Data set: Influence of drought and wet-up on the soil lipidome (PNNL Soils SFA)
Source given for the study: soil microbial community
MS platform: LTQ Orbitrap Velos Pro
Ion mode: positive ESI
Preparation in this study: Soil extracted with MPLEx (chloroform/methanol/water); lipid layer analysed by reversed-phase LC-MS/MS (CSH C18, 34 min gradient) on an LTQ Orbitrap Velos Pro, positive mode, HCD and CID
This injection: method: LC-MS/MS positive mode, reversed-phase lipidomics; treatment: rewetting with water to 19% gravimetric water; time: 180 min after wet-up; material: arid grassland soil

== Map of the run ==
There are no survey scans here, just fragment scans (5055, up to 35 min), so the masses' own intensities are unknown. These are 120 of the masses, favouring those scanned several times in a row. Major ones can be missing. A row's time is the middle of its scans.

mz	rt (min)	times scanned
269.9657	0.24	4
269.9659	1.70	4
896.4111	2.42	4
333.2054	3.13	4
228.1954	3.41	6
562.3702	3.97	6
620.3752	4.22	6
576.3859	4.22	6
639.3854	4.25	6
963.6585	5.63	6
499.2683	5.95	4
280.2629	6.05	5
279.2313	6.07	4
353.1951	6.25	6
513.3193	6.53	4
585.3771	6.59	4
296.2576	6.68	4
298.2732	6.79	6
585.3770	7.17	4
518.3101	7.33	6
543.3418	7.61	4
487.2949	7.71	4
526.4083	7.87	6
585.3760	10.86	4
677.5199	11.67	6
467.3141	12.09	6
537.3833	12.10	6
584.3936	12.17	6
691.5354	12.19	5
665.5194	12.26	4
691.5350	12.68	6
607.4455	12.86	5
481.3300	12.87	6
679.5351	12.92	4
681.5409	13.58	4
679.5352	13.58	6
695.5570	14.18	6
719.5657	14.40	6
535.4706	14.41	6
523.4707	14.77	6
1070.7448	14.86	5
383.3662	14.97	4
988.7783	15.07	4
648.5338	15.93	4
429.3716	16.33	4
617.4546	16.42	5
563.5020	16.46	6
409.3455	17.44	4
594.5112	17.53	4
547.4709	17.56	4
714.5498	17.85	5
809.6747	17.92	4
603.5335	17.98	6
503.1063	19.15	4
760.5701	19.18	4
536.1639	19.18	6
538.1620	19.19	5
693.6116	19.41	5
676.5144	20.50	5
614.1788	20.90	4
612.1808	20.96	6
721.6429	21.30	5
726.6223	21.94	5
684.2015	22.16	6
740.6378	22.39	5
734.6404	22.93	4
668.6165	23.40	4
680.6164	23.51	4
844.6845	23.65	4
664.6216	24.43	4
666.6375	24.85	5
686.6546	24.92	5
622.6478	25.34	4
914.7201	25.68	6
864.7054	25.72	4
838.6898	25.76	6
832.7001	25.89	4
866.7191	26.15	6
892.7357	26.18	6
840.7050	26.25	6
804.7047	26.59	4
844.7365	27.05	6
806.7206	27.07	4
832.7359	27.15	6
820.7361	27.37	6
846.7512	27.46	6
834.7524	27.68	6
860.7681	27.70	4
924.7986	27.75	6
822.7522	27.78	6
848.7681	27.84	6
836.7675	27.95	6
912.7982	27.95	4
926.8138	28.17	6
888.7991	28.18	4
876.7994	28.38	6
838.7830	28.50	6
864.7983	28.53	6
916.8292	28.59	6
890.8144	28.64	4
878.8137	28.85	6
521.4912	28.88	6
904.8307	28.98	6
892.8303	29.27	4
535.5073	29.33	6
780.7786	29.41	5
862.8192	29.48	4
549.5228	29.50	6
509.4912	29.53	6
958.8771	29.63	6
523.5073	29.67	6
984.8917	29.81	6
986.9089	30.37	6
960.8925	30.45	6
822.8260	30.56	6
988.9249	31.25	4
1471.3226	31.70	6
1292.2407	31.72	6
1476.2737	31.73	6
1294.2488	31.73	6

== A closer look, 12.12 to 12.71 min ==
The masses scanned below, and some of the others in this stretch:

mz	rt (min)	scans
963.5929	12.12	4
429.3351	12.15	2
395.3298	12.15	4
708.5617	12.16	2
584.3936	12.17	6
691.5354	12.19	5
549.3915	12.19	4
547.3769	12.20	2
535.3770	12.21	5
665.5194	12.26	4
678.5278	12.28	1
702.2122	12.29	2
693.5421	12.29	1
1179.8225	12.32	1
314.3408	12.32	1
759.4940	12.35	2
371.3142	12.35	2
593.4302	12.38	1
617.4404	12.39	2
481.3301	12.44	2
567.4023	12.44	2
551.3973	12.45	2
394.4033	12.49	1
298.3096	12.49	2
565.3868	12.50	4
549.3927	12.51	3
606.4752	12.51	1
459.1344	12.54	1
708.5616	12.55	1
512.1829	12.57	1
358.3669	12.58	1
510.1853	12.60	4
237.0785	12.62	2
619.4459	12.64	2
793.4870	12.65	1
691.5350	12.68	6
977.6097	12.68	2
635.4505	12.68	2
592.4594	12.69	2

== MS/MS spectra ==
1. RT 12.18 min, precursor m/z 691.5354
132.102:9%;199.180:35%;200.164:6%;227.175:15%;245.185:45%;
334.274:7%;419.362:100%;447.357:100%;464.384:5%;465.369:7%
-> Best ion formula, uncertain: C39H71N4O6+. (p = 0.54).
Peaks: 465.369 C27H49N2O4+; 464.384 C27H50N3O3+; 447.357 C27H47N2O3+; 419.362 C26H47N2O2+; 334.274 C21H36NO2+; 245.185 C12H25N2O3+; 227.175 C12H23N2O2+; 200.164 C11H22NO2+; 199.180 C11H23N2O+; 132.102 C6H14NO2+

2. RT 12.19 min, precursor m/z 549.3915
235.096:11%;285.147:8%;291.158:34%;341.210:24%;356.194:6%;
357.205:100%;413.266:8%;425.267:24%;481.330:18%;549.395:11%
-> Best ion formula, uncertain: C36H53O4+. (p = 0.79).
Peaks: 549.395 C36H53O4+ (precursor); 481.330 C31H45O4+ (loss of C5H8); 425.267 C27H37O4+ (loss of C9H16); 413.266 C26H37O4+ (loss of C10H16); 357.205 C22H29O4+ (loss of C14H24); 341.210 C22H29O3+; 291.158 C17H23O4+; 285.147 C18H21O3+; 235.096 C13H15O4+

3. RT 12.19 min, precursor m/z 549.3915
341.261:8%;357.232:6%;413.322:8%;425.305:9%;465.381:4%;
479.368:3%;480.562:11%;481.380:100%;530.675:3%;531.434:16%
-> Best ion formula, uncertain: C36H53O4+. A better scan would help confirm this.

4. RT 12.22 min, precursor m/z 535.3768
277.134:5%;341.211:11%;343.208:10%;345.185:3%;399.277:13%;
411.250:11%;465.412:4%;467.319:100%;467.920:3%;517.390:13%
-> Best ion formula, uncertain: C35H51O4+. A better scan would help confirm this.

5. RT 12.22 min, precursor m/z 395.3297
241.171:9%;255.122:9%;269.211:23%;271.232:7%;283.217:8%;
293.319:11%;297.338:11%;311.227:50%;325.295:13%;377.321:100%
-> Best ion formula, uncertain: C28H43O+.

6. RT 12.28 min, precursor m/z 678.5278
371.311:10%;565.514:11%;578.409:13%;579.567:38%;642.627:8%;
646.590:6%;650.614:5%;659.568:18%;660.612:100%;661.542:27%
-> Reads as inorganic or metal-containing ion. (p = 0.65)

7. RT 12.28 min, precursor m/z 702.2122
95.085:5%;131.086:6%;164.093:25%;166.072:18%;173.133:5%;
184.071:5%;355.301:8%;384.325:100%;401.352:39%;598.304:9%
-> Fragments with one fitting formula: 164.093 C7H10N5+, 95.085 C7H11+.

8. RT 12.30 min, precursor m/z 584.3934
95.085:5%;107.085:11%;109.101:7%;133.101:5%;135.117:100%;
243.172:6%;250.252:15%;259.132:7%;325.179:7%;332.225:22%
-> Fragments with one fitting formula: 135.117 C10H15+, 133.101 C10H13+, 109.101 C8H13+, 107.085 C8H11+, 95.085 C7H11+.

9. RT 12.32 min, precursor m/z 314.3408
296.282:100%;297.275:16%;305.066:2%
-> Best ion formula, uncertain: C20H44NO+. A better scan would help confirm this. Some main peaks are unassigned, so the spectrum may be mixed.

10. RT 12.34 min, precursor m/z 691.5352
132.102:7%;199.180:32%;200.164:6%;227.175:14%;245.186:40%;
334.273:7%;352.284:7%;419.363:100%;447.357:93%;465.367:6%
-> Best ion formula, uncertain: C39H71N4O6+. (p = 0.54).
Peaks: 465.367 C27H49N2O4+; 447.357 C27H47N2O3+; 419.363 C26H47N2O2+; 352.284 C21H38NO3+; 334.273 C21H36NO2+; 245.186 C12H25N2O3+; 227.175 C12H23N2O2+; 200.164 C11H22NO2+; 199.180 C11H23N2O+; 132.102 C6H14NO2+

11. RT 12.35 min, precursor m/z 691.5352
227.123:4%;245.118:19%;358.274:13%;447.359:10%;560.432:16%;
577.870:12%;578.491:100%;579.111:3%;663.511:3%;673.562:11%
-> Reads as inorganic or metal-containing ion. A better scan would help confirm this. (p = 0.78)

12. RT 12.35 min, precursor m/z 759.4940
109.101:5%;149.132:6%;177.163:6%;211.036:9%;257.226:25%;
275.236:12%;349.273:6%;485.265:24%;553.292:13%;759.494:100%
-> Ranked ion formulas (unconfirmed): C44H72O8P+, score 0.47. Fragments with one fitting formula: 149.132 C11H17+, 109.101 C8H13+.

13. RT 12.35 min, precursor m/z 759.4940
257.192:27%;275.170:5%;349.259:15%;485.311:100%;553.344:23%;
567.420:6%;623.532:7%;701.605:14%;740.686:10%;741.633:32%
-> Best ion formula, uncertain: C44H72O8P+.

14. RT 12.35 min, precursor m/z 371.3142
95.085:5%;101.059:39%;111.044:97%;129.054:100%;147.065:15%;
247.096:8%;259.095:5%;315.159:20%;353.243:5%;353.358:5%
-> Likely Di(2-ethylhexyl) adipate, CCCCC(CC)COC(=O)CCCCC(=O)OCC(CC)CCCC (C22H42O4, [M+H]+). (p = 0.73).
Ranked candidates for C22H42O4 [M+H]+: Di(2-ethylhexyl) adipate, CCCCC(CC)COC(=O)CCCCC(=O)OCC(CC)CCCC, p=73%; Dioctyl adipate, CCCCCCCCOC(=O)CCCCC(=O)OCCCCCCCC, p=7%; something else, p=20%
Peaks: 147.065 C6H11O4+; 129.054 C6H9O3+; 111.044 C6H7O2+; 101.059 C5H9O2+; 95.085 C7H11+

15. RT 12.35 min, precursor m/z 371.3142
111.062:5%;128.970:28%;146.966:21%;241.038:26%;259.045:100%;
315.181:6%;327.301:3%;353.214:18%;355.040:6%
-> The ion is C22H43O4+. A better scan would help confirm this. Some main peaks are unassigned, so the spectrum may be mixed.

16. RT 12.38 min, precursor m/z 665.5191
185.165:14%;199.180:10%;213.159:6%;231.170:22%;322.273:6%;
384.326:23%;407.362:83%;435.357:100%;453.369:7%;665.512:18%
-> Ion C37H69N4O6+, likely [M+H]+ of C37H68N4O6; structure open. (p = 0.86).
Peaks: 665.512 C37H69N4O6+ (precursor); 453.369 C26H49N2O4+; 435.357 C26H47N2O3+; 407.362 C25H47N2O2+; 384.326 C26H42NO+; 322.273 C20H36NO2+; 231.170 C11H23N2O3+; 213.159 C11H21N2O2+; 199.180 C11H23N2O+; 185.165 C10H21N2O+

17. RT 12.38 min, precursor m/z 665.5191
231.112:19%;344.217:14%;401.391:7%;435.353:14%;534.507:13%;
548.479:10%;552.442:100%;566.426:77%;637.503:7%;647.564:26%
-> Best ion formula, uncertain: C37H69N4O6+. A better scan would help confirm this.

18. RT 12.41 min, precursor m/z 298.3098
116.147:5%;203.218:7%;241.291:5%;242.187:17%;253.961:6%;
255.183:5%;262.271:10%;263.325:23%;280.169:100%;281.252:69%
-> Best ion formula, uncertain: C19H40NO+.

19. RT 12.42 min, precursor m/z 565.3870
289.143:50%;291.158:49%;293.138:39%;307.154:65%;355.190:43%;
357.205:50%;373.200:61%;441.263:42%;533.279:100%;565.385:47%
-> Ion C36H53O5+, likely [M+H]+ of C36H52O5; structure open. (p = 0.77).
Ranked candidates for C36H52O5 [M+H]+: CCC(C)C(=O)C12C(=O)C3=C(OC(C)(C)C4OC34)C(CC=C(C)C)(CC(CC=C(C)C)C1(C)CCC=C(C)C)C2=O (in silico), p=10%; CCC(C)C(=O)C12C(=O)C3(CC=C(C)CCC=C(C)C)CC(C(C4OC4(C)C)C(CC=C(C)C)(C3=O)C1=O)C2(C)C, p=4%; something else, p=86%
Peaks: 565.385 C36H53O5+ (precursor); 441.263 C27H37O5+ (loss of C9H16); 373.200 C22H29O5+ (loss of C14H24); 357.205 C22H29O4+; 355.190 C22H27O4+; 307.154 C17H23O5+; 293.138 C16H21O5+; 291.158 C17H23O4+; 289.143 C17H21O4+

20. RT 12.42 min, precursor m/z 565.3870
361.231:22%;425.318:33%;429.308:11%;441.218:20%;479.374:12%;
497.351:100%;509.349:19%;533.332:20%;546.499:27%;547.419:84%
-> Best ion formula, uncertain: C36H53O5+. A better scan would help confirm this. Some main peaks are unassigned, so the spectrum may be mixed.

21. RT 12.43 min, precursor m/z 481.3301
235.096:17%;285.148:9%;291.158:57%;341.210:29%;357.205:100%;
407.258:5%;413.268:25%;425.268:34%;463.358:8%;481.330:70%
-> Best ion formula, uncertain: C31H45O4+. (p = 0.88).
Peaks: 481.330 C31H45O4+ (precursor); 425.268 C27H37O4+ (loss of C4H8); 413.268 C26H37O4+ (loss of C5H8); 407.258 C27H35O3+ (loss of C4H10O); 357.205 C22H29O4+ (loss of C9H16); 341.210 C22H29O3+ (loss of C9H16O); 291.158 C17H23O4+ (loss of C14H22); 285.148 C18H21O3+ (loss of C13H24O); 235.096 C13H15O4+

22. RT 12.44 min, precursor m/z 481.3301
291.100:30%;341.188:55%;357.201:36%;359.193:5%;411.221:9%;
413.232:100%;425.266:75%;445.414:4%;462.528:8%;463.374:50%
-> Best ion formula, uncertain: C31H45O4+. A better scan would help confirm this. Some main peaks are unassigned, so the spectrum may be mixed.

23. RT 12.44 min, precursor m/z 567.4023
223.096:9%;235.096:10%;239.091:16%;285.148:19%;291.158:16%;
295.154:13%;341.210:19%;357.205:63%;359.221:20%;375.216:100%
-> Ion C36H55O5+, likely [M+H]+ of C36H54O5; structure open. (p = 0.90).
Ranked candidates for C36H54O5 [M+H]+: CCC(C)C(=O)C12C(=O)C3(CC=C(C)CCC=C(C)C)CC(CC(C(C)(C)O)C(CC=C(C)C)(C3=O)C1=O)C2(C)C, p=6%; CCC(C)C(=O)C1C(=O)C2(CC=C(C)C)OC(=O)C(CC=C(C)CCC=C(C)C)(CC(CC=C(C)C)C1(C)C)C2=O, p=4%; something else, p=90%
Peaks: 375.216 C22H31O5+ (loss of C14H24); 359.221 C22H31O4+; 357.205 C22H29O4+; 341.210 C22H29O3+; 295.154 C16H23O5+; 291.158 C17H23O4+; 285.148 C18H21O3+; 239.091 C12H15O5+; 235.096 C13H15O4+; 223.096 C12H15O4+

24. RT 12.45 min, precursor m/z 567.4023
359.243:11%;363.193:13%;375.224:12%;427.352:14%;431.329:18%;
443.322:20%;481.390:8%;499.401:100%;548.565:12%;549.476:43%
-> Best ion formula, uncertain: C36H55O5+. A better scan would help confirm this. Some main peaks are unassigned, so the spectrum may be mixed.

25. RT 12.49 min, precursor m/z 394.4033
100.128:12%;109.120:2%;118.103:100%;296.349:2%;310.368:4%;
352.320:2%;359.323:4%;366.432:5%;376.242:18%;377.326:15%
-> Best ion formula, uncertain: C26H52NO+. A better scan would help confirm this. Some main peaks are unassigned, so the spectrum may be mixed.

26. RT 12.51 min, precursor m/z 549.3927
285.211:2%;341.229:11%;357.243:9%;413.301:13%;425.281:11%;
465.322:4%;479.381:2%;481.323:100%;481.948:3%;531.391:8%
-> Best ion formula, uncertain: C36H53O4+. A better scan would help confirm this. Some main peaks are unassigned, so the spectrum may be mixed.

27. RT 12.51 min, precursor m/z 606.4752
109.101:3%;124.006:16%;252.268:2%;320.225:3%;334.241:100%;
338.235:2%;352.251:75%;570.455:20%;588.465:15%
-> Ion C33H68NO6S+, likely [M+H]+ of C33H67NO6S; structure open. (p = 0.86).
Ranked candidates for C33H67NO6S [M+H]+: CC(C)CCCCCCCCCCCC(O)C(=O)NC(CS(=O)(=O)O)C(O)CCCCCCCCCCCC(C)C (in silico), p=7%; CCCCCCCCCCCCCCC(O)C(=O)NC(CS(=O)(=O)O)C(O)CCCCCCCCCCCCCC, p=4%; something else, p=89%
Peaks: 588.465 C33H66NO5S+ (loss of H2O); 570.455 C33H64NO4S+ (loss of 2 H2O); 352.251 C17H38NO4S+; 334.241 C17H36NO3S+; 124.006 C2H6NO3S+

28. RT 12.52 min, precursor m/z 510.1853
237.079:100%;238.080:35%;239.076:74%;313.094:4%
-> Ranked ion formulas (unconfirmed): C17H36NO14S+, score 0.16.

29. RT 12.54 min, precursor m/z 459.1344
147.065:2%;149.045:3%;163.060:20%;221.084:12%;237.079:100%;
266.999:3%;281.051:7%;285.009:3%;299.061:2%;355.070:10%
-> Ranked ion formulas (unconfirmed): C17H31O10S2+, score 0.40.

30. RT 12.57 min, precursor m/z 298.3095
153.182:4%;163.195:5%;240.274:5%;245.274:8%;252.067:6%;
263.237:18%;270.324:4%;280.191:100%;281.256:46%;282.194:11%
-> Best ion formula, uncertain: C19H40NO+. Some main peaks are unassigned, so the spectrum may be mixed.

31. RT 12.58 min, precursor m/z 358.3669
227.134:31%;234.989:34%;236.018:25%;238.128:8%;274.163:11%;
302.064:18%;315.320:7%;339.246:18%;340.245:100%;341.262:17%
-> Best ion formula, uncertain: C22H48NO2+.

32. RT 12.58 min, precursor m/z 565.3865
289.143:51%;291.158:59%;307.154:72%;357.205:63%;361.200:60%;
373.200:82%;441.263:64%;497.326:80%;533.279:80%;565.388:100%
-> Ion C36H53O5+, likely [M+H]+ of C36H52O5; structure open. (p = 0.77).
Ranked candidates for C36H52O5 [M+H]+: CCC(C)C(=O)C12C(=O)C3=C(OC(C)(C)C4OC34)C(CC=C(C)C)(CC(CC=C(C)C)C1(C)CCC=C(C)C)C2=O (in silico), p=10%; CCC(C)C(=O)C12C(=O)C3(CC=C(C)CCC=C(C)C)CC(C(C4OC4(C)C)C(CC=C(C)C)(C3=O)C1=O)C2(C)C, p=4%; something else, p=86%
Peaks: 565.388 C36H53O5+ (precursor); 497.326 C31H45O5+ (loss of C5H8); 441.263 C27H37O5+ (loss of C9H16); 373.200 C22H29O5+ (loss of C14H24); 361.200 C21H29O5+; 357.205 C22H29O4+; 307.154 C17H23O5+; 291.158 C17H23O4+; 289.143 C17H21O4+

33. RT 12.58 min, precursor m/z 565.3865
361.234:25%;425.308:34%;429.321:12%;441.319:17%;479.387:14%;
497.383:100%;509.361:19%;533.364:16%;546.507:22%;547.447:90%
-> Best ion formula, uncertain: C36H53O5+. A better scan would help confirm this. Some main peaks are unassigned, so the spectrum may be mixed.

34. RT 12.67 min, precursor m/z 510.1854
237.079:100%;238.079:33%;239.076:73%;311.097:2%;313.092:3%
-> Ranked ion formulas (unconfirmed): C26H28N3O8+, score 0.39.

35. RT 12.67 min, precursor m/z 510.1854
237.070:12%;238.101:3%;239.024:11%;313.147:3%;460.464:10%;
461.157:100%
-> Ranked ion formulas (unconfirmed): C26H28N3O8+, score 0.12.

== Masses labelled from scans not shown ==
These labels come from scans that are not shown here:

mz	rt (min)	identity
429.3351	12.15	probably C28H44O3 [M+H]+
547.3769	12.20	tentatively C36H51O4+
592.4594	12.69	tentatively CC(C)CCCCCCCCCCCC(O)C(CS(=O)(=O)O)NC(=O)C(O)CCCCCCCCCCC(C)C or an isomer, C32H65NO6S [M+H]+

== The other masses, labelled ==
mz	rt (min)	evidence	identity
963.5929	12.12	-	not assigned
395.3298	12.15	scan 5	tentatively C28H43O+
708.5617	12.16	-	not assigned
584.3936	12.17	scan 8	not assigned
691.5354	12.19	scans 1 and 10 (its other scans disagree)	tentatively C39H71N4O6+
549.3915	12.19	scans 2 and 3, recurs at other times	tentatively C36H53O4+ (perhaps background, or a peak's tail)
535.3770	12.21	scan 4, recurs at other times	tentatively C35H51O4+ (perhaps background, or a peak's tail)
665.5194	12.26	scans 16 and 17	probably C37H68N4O6 [M+H]+
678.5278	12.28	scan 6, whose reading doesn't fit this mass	not assigned
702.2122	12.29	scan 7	not assigned
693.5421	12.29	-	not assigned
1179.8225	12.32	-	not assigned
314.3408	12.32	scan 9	tentatively C20H44NO+ (the spectrum may be mixed)
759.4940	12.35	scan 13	tentatively C44H72O8P+
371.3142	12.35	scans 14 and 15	likely Di(2-ethylhexyl) adipate, C22H42O4 [M+H]+, usually a lab contaminant
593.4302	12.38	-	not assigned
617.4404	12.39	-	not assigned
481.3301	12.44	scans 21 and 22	tentatively C31H45O4+
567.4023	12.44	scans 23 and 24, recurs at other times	probably C36H54O5 [M+H]+ (perhaps background, or a peak's tail)
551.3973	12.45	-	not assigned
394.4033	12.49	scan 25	tentatively C26H52NO+ (the spectrum may be mixed)
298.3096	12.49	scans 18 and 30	tentatively C19H40NO+
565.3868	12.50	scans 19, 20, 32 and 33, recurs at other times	probably C36H52O5 [M+H]+ (perhaps background, or a peak's tail)
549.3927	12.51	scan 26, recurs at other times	tentatively C36H53O4+ (the spectrum may be mixed) (perhaps background, or a peak's tail)
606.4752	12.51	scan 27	probably C33H67NO6S [M+H]+
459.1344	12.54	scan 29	not assigned
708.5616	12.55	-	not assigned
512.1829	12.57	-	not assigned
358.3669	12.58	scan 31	tentatively C22H48NO2+
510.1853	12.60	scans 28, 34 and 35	not assigned
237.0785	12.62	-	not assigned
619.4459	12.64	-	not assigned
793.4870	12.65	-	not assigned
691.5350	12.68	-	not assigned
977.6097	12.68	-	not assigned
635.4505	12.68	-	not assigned